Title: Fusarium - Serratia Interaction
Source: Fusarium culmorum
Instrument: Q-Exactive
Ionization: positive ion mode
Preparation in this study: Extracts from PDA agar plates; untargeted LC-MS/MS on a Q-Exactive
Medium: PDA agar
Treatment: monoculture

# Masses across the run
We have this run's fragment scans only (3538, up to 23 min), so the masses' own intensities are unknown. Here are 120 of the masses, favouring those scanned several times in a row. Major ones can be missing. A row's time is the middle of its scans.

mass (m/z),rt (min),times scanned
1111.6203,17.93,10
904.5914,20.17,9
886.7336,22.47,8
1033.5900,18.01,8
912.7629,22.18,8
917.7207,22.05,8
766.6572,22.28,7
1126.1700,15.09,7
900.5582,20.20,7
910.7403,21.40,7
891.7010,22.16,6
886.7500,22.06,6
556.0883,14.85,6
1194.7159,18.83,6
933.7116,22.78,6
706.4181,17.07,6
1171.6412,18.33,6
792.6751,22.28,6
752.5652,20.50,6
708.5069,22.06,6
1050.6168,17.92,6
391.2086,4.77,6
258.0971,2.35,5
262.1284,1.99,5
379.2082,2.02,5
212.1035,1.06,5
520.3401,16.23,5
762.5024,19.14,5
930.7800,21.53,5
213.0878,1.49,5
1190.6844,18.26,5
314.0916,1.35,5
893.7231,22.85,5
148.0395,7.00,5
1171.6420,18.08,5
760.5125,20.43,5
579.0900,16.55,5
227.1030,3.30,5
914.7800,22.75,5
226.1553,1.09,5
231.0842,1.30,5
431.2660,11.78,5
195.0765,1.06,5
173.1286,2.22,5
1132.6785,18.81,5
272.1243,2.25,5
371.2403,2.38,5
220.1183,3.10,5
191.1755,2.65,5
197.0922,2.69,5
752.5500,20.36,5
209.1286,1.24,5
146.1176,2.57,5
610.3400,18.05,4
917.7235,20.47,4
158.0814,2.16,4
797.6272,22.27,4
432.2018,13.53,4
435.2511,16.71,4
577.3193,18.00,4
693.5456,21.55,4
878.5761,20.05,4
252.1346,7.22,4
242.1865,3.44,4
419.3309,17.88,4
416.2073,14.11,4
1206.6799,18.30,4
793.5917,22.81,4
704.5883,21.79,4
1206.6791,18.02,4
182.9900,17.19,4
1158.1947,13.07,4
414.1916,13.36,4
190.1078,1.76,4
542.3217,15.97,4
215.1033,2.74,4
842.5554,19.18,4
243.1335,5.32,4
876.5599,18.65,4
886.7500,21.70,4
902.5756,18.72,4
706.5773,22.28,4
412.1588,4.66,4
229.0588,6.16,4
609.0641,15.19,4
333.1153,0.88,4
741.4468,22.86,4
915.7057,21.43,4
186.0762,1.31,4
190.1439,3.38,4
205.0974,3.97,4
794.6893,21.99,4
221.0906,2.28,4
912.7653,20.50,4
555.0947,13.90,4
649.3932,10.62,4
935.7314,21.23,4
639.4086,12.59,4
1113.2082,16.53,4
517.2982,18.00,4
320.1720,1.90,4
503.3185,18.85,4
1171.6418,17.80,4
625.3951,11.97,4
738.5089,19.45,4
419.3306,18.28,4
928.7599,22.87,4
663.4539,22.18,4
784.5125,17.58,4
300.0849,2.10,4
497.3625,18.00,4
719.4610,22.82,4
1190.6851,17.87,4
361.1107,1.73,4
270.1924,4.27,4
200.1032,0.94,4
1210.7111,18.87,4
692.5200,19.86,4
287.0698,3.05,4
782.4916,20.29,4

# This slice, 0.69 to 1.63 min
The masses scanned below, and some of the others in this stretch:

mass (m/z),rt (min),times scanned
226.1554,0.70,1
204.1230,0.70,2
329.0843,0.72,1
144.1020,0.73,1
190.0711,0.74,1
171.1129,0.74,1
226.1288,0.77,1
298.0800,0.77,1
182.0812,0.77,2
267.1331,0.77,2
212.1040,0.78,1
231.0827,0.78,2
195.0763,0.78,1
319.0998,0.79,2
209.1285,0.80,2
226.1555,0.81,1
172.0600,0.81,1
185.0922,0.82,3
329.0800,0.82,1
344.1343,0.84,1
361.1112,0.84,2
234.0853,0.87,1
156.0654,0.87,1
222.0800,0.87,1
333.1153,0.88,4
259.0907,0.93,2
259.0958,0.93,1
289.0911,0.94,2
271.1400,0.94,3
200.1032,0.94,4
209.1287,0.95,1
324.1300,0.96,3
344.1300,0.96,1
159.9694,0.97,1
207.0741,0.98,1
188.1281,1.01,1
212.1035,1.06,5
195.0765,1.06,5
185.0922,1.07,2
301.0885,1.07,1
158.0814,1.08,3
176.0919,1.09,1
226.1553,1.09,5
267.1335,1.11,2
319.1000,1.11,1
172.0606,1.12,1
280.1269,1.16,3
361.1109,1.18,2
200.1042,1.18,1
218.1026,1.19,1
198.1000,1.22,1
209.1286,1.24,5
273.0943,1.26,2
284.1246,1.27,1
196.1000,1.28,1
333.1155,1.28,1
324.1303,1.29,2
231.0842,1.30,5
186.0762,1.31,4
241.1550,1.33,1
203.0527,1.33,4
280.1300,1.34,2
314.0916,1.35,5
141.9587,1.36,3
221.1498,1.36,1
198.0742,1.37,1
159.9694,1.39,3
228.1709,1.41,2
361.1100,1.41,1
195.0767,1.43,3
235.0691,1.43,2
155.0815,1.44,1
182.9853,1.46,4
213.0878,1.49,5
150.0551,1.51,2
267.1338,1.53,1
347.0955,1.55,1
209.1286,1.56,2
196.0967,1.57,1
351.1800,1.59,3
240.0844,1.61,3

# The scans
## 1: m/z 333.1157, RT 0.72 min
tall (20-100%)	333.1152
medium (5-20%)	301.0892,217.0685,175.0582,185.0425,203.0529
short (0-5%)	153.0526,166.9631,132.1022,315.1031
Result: Likely formula C12H22O9 ([M+Na]+, ion C12H22NaO9+). (p = 0.80).
Peaks:
- 153.0526 C6H10NaO3+
- 175.0582 C5H12NaO5+
- 185.0425 C6H10NaO5+
- 203.0529 C6H12NaO6+
- 217.0685 C7H14NaO6+
- 301.0892 C11H18NaO8+ (loss of CH4O)
- 333.1152 C12H22NaO9+ (precursor)

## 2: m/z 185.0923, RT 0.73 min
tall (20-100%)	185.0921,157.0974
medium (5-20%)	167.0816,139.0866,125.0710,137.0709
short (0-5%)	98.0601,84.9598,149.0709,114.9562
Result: The ion is C8H13N2O3+. (p = 0.99).
Peaks:
- 98.0601 C5H8NO+ (loss of C3H5NO2)
- 125.0710 C6H9N2O+ (loss of C2H4O2)
- 137.0709 C7H9N2O+ (loss of CH4O2)
- 139.0866 C7H11N2O+ (loss of CH2O2)
- 149.0709 C8H9N2O+ (loss of 2 H2O)
- 157.0974 C7H13N2O2+ (loss of CO)
- 167.0816 C8H11N2O2+ (loss of H2O)
- 185.0921 C8H13N2O3+ (precursor)

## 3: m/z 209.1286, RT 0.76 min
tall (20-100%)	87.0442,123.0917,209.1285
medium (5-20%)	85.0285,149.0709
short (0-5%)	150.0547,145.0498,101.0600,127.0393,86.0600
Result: The ion is C11H17N2O2+. (p = 0.99).
Ranked candidates for C11H17N2O2 [M]+:
- 13% CC(=O)OCC[n+]1ccc(N(C)C)cc1 (in silico)
- 3% CN(C)c1cc[n+](CCCC(=O)O)cc1 (in silico)
- 84% something else
Peaks:
- 85.0285 C4H5O2+
- 87.0442 C4H7O2+
- 123.0917 C7H11N2+ (loss of C4H6O2)
- 149.0709 C8H9N2O+ (loss of C3H8O)
- 150.0547 C8H8NO2+ (loss of C3H9N)
- 209.1285 C11H17N2O2+ (precursor)

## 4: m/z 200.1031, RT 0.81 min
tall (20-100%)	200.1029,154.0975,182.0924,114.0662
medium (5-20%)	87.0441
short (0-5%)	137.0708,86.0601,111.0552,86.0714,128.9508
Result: Likely formula C8H13N3O3 ([M+H]+, ion C8H14N3O3+). (p = 0.97). Class: Carboxylic acids and derivatives.
Ranked candidates for C8H13N3O3 [M+H]+:
- 20% 4-(2-imino-3-methyl-5-oxoimidazolidin-1-yl)butanoic acid, CN1CC(=O)N(CCCC(=O)O)C1=N
- 3% CN1CC(=O)NC1=NCCCC(=O)O (in silico)
- 77% something else
Peaks:
- 86.0601 C4H8NO+
- 87.0441 C4H7O2+
- 114.0662 C4H8N3O+ (loss of C4H6O2)
- 137.0708 C7H9N2O+ (loss of CH5NO2)
- 154.0975 C7H12N3O+ (loss of CH2O2)
- 182.0924 C8H12N3O2+ (loss of H2O)
- 200.1029 C8H14N3O3+ (precursor)

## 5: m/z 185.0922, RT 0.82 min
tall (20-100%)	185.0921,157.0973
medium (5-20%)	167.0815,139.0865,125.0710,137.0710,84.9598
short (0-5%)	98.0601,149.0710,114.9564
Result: The ion is C8H13N2O3+. (p = 0.99).
Peaks:
- 98.0601 C5H8NO+ (loss of C3H5NO2)
- 125.0710 C6H9N2O+ (loss of C2H4O2)
- 137.0710 C7H9N2O+ (loss of CH4O2)
- 139.0865 C7H11N2O+ (loss of CH2O2)
- 149.0710 C8H9N2O+ (loss of 2 H2O)
- 157.0973 C7H13N2O2+ (loss of CO)
- 167.0815 C8H11N2O2+ (loss of H2O)
- 185.0921 C8H13N2O3+ (precursor)

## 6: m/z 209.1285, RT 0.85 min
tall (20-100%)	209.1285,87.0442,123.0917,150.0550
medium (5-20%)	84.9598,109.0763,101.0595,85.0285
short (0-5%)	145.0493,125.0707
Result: The ion is C11H17N2O2+. (p = 0.99).
Ranked candidates for C11H17N2O2 [M]+:
- 13% CC(=O)OCC[n+]1ccc(N(C)C)cc1 (in silico)
- 3% CN(C)c1cc[n+](CCCC(=O)O)cc1 (in silico)
- 84% something else
Peaks:
- 85.0285 C4H5O2+
- 87.0442 C4H7O2+
- 101.0595 C5H9O2+
- 109.0763 C6H9N2+
- 123.0917 C7H11N2+ (loss of C4H6O2)
- 150.0550 C8H8NO2+ (loss of C3H9N)
- 209.1285 C11H17N2O2+ (precursor)

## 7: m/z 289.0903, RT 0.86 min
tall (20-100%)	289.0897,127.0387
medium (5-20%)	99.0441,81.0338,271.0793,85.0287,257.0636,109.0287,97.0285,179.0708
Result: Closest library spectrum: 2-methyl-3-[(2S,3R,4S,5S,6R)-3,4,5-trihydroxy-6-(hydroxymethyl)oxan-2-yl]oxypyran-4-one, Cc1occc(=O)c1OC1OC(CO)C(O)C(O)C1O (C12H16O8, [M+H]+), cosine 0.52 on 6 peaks; too weak to name it. Candidate ion formulas, none certain: C10H18NaO8+ 0.48; C16H17O3S+ 0.12. Neutral losses: H2O to 271.0793, CH4O to 257.0636. Fragments with one fitting formula: 109.0287 C6H5O2+, 97.0285 C5H5O2+, 85.0287 C4H5O2+, 81.0338 C5H5O+.

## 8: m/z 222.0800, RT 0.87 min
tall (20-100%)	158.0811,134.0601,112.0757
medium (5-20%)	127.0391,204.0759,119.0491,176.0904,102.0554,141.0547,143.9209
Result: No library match. Candidate ion formulas, none certain: C8H16NO4S+ 0.87. Top candidate: [M+H]+ of C8H15NO4S. If C8H16NO4S+: fragment formulas: 158.0811 C7H12NO3+, 141.0547 C7H9O3+, 134.0601 C8H8NO+, 127.0391 C6H7O3+, 119.0491 C8H7O+, 112.0757 C6H10NO+, 102.0554 C4H8NO2+.

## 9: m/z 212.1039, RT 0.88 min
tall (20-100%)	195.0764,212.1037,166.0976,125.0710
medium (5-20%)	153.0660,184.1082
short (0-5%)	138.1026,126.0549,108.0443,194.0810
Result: Likely formula C9H13N3O3 ([M+H]+, ion C9H14N3O3+). (p = 0.72). Class: Carboxylic acids and derivatives.
Peaks:
- 125.0710 C6H9N2O+ (loss of C3H5NO2)
- 153.0660 C7H9N2O2+ (loss of C2H5NO)
- 166.0976 C8H12N3O+ (loss of CH2O2)
- 184.1082 C8H14N3O2+ (loss of CO)
- 195.0764 C9H11N2O3+ (loss of NH3)
- 212.1037 C9H14N3O3+ (precursor)

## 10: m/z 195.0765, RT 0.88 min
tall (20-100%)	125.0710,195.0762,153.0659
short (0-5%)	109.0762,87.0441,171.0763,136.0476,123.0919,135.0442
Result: Appears at about the same time as scan 9, and together they fit one molecule, C9H13N3O3, as [M+H]+ there and [M+H-NH3]+ here. So this ion is probably C9H11N2O3+.
Peaks:
- 87.0441 C4H7O2+
- 109.0762 C6H9N2+ (loss of C3H2O3)
- 125.0710 C6H9N2O+ (loss of C3H2O2)
- 153.0659 C7H9N2O2+ (loss of C2H2O)
- 195.0762 C9H11N2O3+ (precursor)

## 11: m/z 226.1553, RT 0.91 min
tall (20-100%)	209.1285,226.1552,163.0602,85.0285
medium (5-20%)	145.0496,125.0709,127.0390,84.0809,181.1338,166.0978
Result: Tentative composition C11H20N3O2+. (p = 0.81). Class: Carboxylic acids and derivatives.
Ranked candidates for C11H19N3O2 [M+H]+:
- 24% NCCCCC1NC(=O)C2CCCN2C1=O
- 76% something else
Peaks:
- 84.0809 C5H10N+
- 85.0285 C4H5O2+
- 125.0709 C6H9N2O+
- 166.0978 C8H12N3O+ (loss of C3H8O)
- 181.1338 C10H17N2O+ (loss of CH3NO)
- 209.1285 C11H17N2O2+ (loss of NH3)
- 226.1552 C11H20N3O2+ (precursor)

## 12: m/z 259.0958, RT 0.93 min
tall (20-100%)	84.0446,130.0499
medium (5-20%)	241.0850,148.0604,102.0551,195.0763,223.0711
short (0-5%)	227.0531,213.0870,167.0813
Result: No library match. Formula: undetermined. Neutral losses: H2O to 241.0850. Fragments with one fitting formula: 102.0551 C4H8NO2+, 84.0446 C4H6NO+. Possible markers: 84.0446 (glutamate or glutamine fragment).

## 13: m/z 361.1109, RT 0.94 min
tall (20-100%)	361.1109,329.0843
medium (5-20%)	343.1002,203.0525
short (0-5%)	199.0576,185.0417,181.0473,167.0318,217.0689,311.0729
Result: Likely formula C13H22O10 ([M+Na]+, ion C13H22NaO10+). (p = 0.99).
Peaks:
- 167.0318 C6H8NaO4+
- 181.0473 C7H10NaO4+
- 185.0417 C6H10NaO5+
- 199.0576 C7H12NaO5+
- 203.0525 C6H12NaO6+
- 217.0689 C7H14NaO6+
- 329.0843 C12H18NaO9+ (loss of CH4O)
- 343.1002 C13H20NaO9+ (loss of H2O)
- 361.1109 C13H22NaO10+ (precursor)

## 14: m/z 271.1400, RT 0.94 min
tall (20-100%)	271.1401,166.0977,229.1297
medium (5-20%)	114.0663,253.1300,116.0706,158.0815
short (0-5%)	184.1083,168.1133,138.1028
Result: Likely formula C11H18N4O4 ([M+H]+, ion C11H19N4O4+). (p = 0.96). Class: Carboxylic acids and derivatives.
Ranked candidates for C11H18N4O4 [M+H]+:
- 20% CC(=O)NC(CCCN=C1NC(=O)C(C)N1)C(=O)O (in silico)
- 80% something else
Peaks:
- 114.0663 C4H8N3O+
- 116.0706 C5H10NO2+
- 138.1028 C7H12N3+
- 158.0815 C7H12NO3+
- 166.0977 C8H12N3O+
- 168.1133 C8H14N3O+
- 184.1083 C8H14N3O2+ (loss of C3H5NO2)
- 229.1297 C9H17N4O3+ (loss of C2H2O)
- 253.1300 C11H17N4O3+ (loss of H2O)
- 271.1401 C11H19N4O4+ (precursor)

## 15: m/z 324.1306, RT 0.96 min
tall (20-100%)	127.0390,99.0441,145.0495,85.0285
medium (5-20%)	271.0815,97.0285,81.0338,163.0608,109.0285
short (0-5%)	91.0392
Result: Likely formula C12H18O9 ([M+NH4]+, ion C12H22NO9+). (p = 0.99).
Peaks:
- 81.0338 C5H5O+
- 85.0285 C4H5O2+
- 91.0392 C3H7O3+
- 97.0285 C5H5O2+
- 99.0441 C5H7O2+
- 109.0285 C6H5O2+
- 127.0390 C6H7O3+
- 145.0495 C6H9O4+
- 163.0608 C6H11O5+
- 271.0815 C12H15O7+ (loss of 2 H2O + NH3)

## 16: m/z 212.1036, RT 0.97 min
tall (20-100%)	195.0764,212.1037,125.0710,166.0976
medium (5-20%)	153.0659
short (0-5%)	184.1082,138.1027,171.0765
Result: Likely formula C9H13N3O3 ([M+H]+, ion C9H14N3O3+). (p = 0.72). Class: Carboxylic acids and derivatives.
Peaks:
- 125.0710 C6H9N2O+ (loss of C3H5NO2)
- 153.0659 C7H9N2O2+ (loss of C2H5NO)
- 166.0976 C8H12N3O+ (loss of CH2O2)
- 195.0764 C9H11N2O3+ (loss of NH3)
- 212.1037 C9H14N3O3+ (precursor)

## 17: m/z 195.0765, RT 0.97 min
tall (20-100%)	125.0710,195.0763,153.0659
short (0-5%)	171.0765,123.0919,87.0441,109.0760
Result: Comes out with scan 9, and the two masses fit one molecule, C9H13N3O3, as [M+H]+ there and [M+H-NH3]+ here. The ion is then C9H11N2O3+.
Peaks:
- 125.0710 C6H9N2O+ (loss of C3H2O2)
- 153.0659 C7H9N2O2+ (loss of C2H2O)
- 195.0763 C9H11N2O3+ (precursor)

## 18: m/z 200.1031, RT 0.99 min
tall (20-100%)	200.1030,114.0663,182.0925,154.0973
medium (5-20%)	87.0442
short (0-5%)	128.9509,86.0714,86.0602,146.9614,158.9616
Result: Likely formula C8H13N3O3 ([M+H]+, ion C8H14N3O3+). (p = 0.93). Class: Carboxylic acids and derivatives.
Ranked candidates for C8H13N3O3 [M+H]+:
- 41% 4-(2-imino-3-methyl-5-oxoimidazolidin-1-yl)butanoic acid, CN1CC(=O)N(CCCC(=O)O)C1=N
- 5% CN1CC(=O)NC1=NCCCC(=O)O (in silico)
- 54% something else
Peaks:
- 86.0602 C4H8NO+
- 86.0714 C3H8N3+
- 87.0442 C4H7O2+
- 114.0663 C4H8N3O+ (loss of C4H6O2)
- 154.0973 C7H12N3O+ (loss of CH2O2)
- 182.0925 C8H12N3O2+ (loss of H2O)
- 200.1030 C8H14N3O3+ (precursor)

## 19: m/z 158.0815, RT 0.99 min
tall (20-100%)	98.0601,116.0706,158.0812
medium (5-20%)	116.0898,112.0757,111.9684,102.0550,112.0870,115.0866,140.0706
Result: The ion is C7H12NO3+. (p = 1.00).
Ranked candidates for C7H11NO3 [M+H]+:
- 13% N-acetylproline, CC(=O)N1CCCC1C(=O)O
- 5% 1-acetylpyrrolidine-3-carboxylic acid, CC(=O)N1CCC(C(=O)O)C1
- 82% something else
Peaks:
- 98.0601 C5H8NO+ (loss of C2H4O2)
- 102.0550 C4H8NO2+ (loss of C3H4O)
- 112.0757 C6H10NO+ (loss of CH2O2)
- 116.0706 C5H10NO2+ (loss of C2H2O)
- 140.0706 C7H10NO2+ (loss of H2O)
- 158.0812 C7H12NO3+ (precursor)

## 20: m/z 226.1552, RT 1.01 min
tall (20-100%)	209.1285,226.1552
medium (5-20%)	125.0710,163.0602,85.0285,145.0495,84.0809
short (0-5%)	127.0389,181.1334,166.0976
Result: Tentative composition C11H20N3O2+. (p = 0.81). Class: Carboxylic acids and derivatives.
Ranked candidates for C11H19N3O2 [M+H]+:
- 24% NCCCCC1NC(=O)C2CCCN2C1=O
- 76% something else
Peaks:
- 84.0809 C5H10N+
- 85.0285 C4H5O2+
- 125.0710 C6H9N2O+
- 166.0976 C8H12N3O+ (loss of C3H8O)
- 181.1334 C10H17N2O+ (loss of CH3NO)
- 209.1285 C11H17N2O2+ (loss of NH3)
- 226.1552 C11H20N3O2+ (precursor)

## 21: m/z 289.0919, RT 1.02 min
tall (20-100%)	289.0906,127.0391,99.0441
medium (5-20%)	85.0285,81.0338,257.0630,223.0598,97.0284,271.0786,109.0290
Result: Ion C12H17O8+; neutral C12H16O8, RDBE 5; structure open.
Peaks:
- 81.0338 C5H5O+
- 85.0285 C4H5O2+
- 97.0284 C5H5O2+
- 99.0441 C5H7O2+
- 109.0290 C6H5O2+
- 127.0391 C6H7O3+
- 223.0598 C11H11O5+
- 289.0906 C12H17O8+ (precursor)

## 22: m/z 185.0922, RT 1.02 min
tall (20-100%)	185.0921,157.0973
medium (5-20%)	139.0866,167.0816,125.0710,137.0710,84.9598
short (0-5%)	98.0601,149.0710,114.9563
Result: The ion is C8H13N2O3+. (p = 0.99).
Peaks:
- 98.0601 C5H8NO+ (loss of C3H5NO2)
- 125.0710 C6H9N2O+ (loss of C2H4O2)
- 137.0710 C7H9N2O+ (loss of CH4O2)
- 139.0866 C7H11N2O+ (loss of CH2O2)
- 149.0710 C8H9N2O+ (loss of 2 H2O)
- 157.0973 C7H13N2O2+ (loss of CO)
- 167.0816 C8H11N2O2+ (loss of H2O)
- 185.0921 C8H13N2O3+ (precursor)

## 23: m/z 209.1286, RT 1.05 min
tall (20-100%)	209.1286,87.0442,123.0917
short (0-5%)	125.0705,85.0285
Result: The ion is C11H17N2O2+. (p = 0.98).
Peaks:
- 87.0442 C4H7O2+
- 123.0917 C7H11N2+ (loss of C4H6O2)
- 125.0705 C6H9N2O+ (loss of C5H8O)
- 209.1286 C11H17N2O2+ (precursor)

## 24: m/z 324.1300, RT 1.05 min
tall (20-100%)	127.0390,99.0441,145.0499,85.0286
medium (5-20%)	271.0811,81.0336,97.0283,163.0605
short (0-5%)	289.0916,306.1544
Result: Likely formula C12H18O9 ([M+NH4]+, ion C12H22NO9+). (p = 0.99).
Peaks:
- 81.0336 C5H5O+
- 85.0286 C4H5O2+
- 97.0283 C5H5O2+
- 99.0441 C5H7O2+
- 127.0390 C6H7O3+
- 145.0499 C6H9O4+
- 163.0605 C6H11O5+
- 271.0811 C12H15O7+ (loss of 2 H2O + NH3)

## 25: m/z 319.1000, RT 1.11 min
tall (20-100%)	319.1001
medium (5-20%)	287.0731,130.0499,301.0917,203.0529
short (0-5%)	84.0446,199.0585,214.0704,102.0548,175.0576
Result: The ion is C11H20NaO9+. A better scan would help confirm this.

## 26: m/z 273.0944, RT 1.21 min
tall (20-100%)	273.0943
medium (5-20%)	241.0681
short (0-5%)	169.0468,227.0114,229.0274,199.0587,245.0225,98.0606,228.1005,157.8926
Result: Tentative composition C10H18NaO7+. A better scan would help confirm this. (p = 0.76).
Peaks:
- 169.0468 C6H10NaO4+
- 199.0587 C7H12NaO5+ (loss of C3H6O2)
- 241.0681 C9H14NaO6+ (loss of CH4O)
- 273.0943 C10H18NaO7+ (precursor)

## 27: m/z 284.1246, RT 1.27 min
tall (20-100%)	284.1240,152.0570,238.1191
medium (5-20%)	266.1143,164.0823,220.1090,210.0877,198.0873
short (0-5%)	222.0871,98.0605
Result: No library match. Formula: undetermined. Neutral losses: H2O to 266.1143, CH2O2 to 238.1191, CH2O2 + H2O to 220.1090. Fragments with one fitting formula: 98.0605 C5H8NO+.

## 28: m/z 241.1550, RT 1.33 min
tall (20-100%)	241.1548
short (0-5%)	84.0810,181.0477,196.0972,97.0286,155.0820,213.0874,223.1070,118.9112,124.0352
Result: Tentative composition C12H21N2O3+. (p = 0.85).
Peaks:
- 84.0810 C5H10N+
- 97.0286 C5H5O2+
- 155.0820 C7H11N2O2+ (loss of C5H10O)
- 196.0972 C10H14NO3+ (loss of C2H7N)
- 241.1548 C12H21N2O3+ (precursor)

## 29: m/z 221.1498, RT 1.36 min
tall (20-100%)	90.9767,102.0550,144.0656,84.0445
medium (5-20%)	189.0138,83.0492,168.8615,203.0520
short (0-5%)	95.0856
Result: Tentative composition C9H21N2O4+. (p = 0.73). Class: Carboxylic acids and derivatives.
Peaks:
- 83.0492 C5H7O+
- 84.0445 C4H6NO+
- 95.0856 C7H11+
- 102.0550 C4H8NO2+
- 144.0656 C6H10NO3+

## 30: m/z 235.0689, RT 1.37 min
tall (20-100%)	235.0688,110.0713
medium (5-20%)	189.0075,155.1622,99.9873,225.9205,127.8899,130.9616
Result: Tentative composition C9H12N2NaO4+. This ion alone may not settle the call.

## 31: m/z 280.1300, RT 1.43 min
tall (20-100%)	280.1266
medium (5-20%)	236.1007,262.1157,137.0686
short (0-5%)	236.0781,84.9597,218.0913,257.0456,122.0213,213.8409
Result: Tentative composition C11H19N3NaO4+. (p = 0.77).
Peaks:
- 137.0686 C5H10N2NaO+
- 236.1007 C9H15N3NaO3+ (loss of C2H4O)
- 262.1157 C11H17N3NaO3+ (loss of H2O)
- 280.1266 C11H19N3NaO4+ (precursor)

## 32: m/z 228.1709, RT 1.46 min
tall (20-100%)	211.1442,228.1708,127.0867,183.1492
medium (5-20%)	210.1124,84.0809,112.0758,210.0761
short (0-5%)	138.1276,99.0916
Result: Likely formula C11H21N3O2 ([M+H]+, ion C11H22N3O2+). (p = 0.90).
Ranked candidates for C11H21N3O2 [M+H]+:
- 18% 3-(4-aminobutyl)-6-propan-2-ylpiperazine-2,5-dione, CC(C)C1NC(=O)C(CCCCN)NC1=O (in silico)
- 82% something else
Peaks:
- 84.0809 C5H10N+
- 99.0916 C5H11N2+
- 112.0758 C6H10NO+
- 127.0867 C6H11N2O+
- 138.1276 C9H16N+ (loss of C2H6N2O2)
- 183.1492 C10H19N2O+ (loss of CH3NO)
- 211.1442 C11H19N2O2+ (loss of NH3)
- 228.1708 C11H22N3O2+ (precursor)

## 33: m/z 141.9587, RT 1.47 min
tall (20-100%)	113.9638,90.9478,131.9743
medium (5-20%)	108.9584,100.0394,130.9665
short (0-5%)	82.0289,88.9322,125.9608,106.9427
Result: Likely inorganic or metal-containing ion. (p = 0.80)

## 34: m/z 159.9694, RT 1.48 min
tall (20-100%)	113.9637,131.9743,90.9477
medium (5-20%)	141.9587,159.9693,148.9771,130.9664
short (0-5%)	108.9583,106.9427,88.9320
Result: Likely inorganic or metal-containing ion. (p = 0.80)

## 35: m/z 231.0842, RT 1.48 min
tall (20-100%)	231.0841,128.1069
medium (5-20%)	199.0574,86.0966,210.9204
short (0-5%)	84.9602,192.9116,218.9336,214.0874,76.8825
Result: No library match. Formula: undetermined. Neutral losses: CH4O to 199.0574.

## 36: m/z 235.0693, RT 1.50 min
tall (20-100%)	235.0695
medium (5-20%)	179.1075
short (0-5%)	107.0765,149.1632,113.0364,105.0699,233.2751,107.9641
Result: The ion is C9H12N2NaO4+. This ion alone may not settle the call.

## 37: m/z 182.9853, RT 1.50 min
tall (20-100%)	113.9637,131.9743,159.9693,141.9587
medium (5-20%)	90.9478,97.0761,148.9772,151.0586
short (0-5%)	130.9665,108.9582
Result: Likely inorganic or metal-containing ion. (p = 0.80)

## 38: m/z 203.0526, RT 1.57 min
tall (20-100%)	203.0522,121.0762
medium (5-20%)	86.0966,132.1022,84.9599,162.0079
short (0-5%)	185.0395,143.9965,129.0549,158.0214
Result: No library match. Formula: undetermined.

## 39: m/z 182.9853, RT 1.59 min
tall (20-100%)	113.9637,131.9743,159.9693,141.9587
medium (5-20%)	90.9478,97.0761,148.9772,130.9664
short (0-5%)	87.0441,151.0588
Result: Likely inorganic or metal-containing ion. (p = 0.80)

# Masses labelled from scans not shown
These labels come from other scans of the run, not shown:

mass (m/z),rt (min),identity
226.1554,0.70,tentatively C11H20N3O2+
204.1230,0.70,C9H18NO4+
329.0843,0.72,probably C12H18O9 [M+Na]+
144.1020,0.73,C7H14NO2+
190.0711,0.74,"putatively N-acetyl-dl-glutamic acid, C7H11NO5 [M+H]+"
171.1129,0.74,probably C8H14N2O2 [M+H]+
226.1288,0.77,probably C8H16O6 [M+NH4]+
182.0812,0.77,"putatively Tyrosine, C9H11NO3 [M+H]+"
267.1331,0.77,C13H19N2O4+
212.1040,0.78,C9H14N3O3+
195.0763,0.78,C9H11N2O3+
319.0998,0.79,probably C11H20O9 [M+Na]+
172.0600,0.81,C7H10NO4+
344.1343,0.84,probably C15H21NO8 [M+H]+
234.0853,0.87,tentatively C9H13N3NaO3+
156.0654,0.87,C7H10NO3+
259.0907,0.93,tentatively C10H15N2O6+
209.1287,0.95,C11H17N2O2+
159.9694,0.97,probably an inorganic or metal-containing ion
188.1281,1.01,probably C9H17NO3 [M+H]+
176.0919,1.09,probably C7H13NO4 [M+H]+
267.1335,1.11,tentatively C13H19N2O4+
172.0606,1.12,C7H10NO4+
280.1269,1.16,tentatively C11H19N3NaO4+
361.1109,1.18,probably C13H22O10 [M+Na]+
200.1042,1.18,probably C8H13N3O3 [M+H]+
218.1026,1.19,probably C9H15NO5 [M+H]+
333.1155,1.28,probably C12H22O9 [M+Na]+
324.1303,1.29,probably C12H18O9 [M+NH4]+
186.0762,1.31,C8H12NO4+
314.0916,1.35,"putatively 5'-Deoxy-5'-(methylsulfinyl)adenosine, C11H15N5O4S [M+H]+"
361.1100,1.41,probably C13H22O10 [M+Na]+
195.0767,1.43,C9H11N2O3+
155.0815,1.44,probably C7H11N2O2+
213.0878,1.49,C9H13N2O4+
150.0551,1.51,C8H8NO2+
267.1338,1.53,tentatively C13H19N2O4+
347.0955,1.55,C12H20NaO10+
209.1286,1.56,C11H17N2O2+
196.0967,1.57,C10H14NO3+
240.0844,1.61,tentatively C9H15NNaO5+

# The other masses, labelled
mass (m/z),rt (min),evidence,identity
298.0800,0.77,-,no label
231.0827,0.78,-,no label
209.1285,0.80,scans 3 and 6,C11H17N2O2+
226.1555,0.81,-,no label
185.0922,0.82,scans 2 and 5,C8H13N2O3+
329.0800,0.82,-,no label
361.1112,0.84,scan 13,probably C13H22O10 [M+Na]+
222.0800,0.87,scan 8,no label
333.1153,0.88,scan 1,probably C12H22O9 [M+Na]+
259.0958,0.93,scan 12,no label
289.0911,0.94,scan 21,C12H17O8+
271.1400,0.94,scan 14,probably C11H18N4O4 [M+H]+
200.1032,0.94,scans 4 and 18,probably C8H13N3O3 [M+H]+
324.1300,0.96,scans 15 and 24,probably C12H18O9 [M+NH4]+
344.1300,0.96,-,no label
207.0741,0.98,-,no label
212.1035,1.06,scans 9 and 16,probably C9H13N3O3 [M+H]+
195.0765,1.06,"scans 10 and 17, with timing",probably [M+H-NH3]+ of the molecule that gives 212.1035 (C9H13N3O3)
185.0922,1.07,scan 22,C8H13N2O3+
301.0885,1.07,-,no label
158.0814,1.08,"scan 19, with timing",probably [M+H-H2O]+ of the molecule that gives 176.0919 (C7H13NO4)
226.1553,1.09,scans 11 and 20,tentatively C11H20N3O2+
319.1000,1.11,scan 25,probably C11H20NaO9+
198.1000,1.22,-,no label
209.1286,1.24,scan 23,C11H17N2O2+
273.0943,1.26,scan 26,tentatively C10H18NaO7+
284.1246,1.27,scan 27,no label
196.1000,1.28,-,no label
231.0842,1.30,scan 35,no label
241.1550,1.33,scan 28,tentatively C12H21N2O3+
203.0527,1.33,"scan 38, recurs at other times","no label (perhaps background, or a peak's tail)"
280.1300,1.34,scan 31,tentatively C11H19N3NaO4+
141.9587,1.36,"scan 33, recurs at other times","probably an inorganic or metal-containing ion (perhaps background, or a peak's tail)"
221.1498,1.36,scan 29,tentatively C9H21N2O4+
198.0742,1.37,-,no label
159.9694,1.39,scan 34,probably an inorganic or metal-containing ion
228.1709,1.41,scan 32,probably C11H21N3O2 [M+H]+
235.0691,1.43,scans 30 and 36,tentatively C9H12N2NaO4+
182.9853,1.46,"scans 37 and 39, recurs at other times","probably an inorganic or metal-containing ion (perhaps background, or a peak's tail)"
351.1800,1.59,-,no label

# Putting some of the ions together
- At 1.06 min, 2 masses probably come from one molecule, C9H13N3O3: 212.1035 [M+H]+ and 195.0765 [M+H-NH3]+.
- At 1.09 min, 2 masses probably come from one molecule, C7H13NO4: 176.0919 [M+H]+ and 158.0814 [M+H-H2O]+.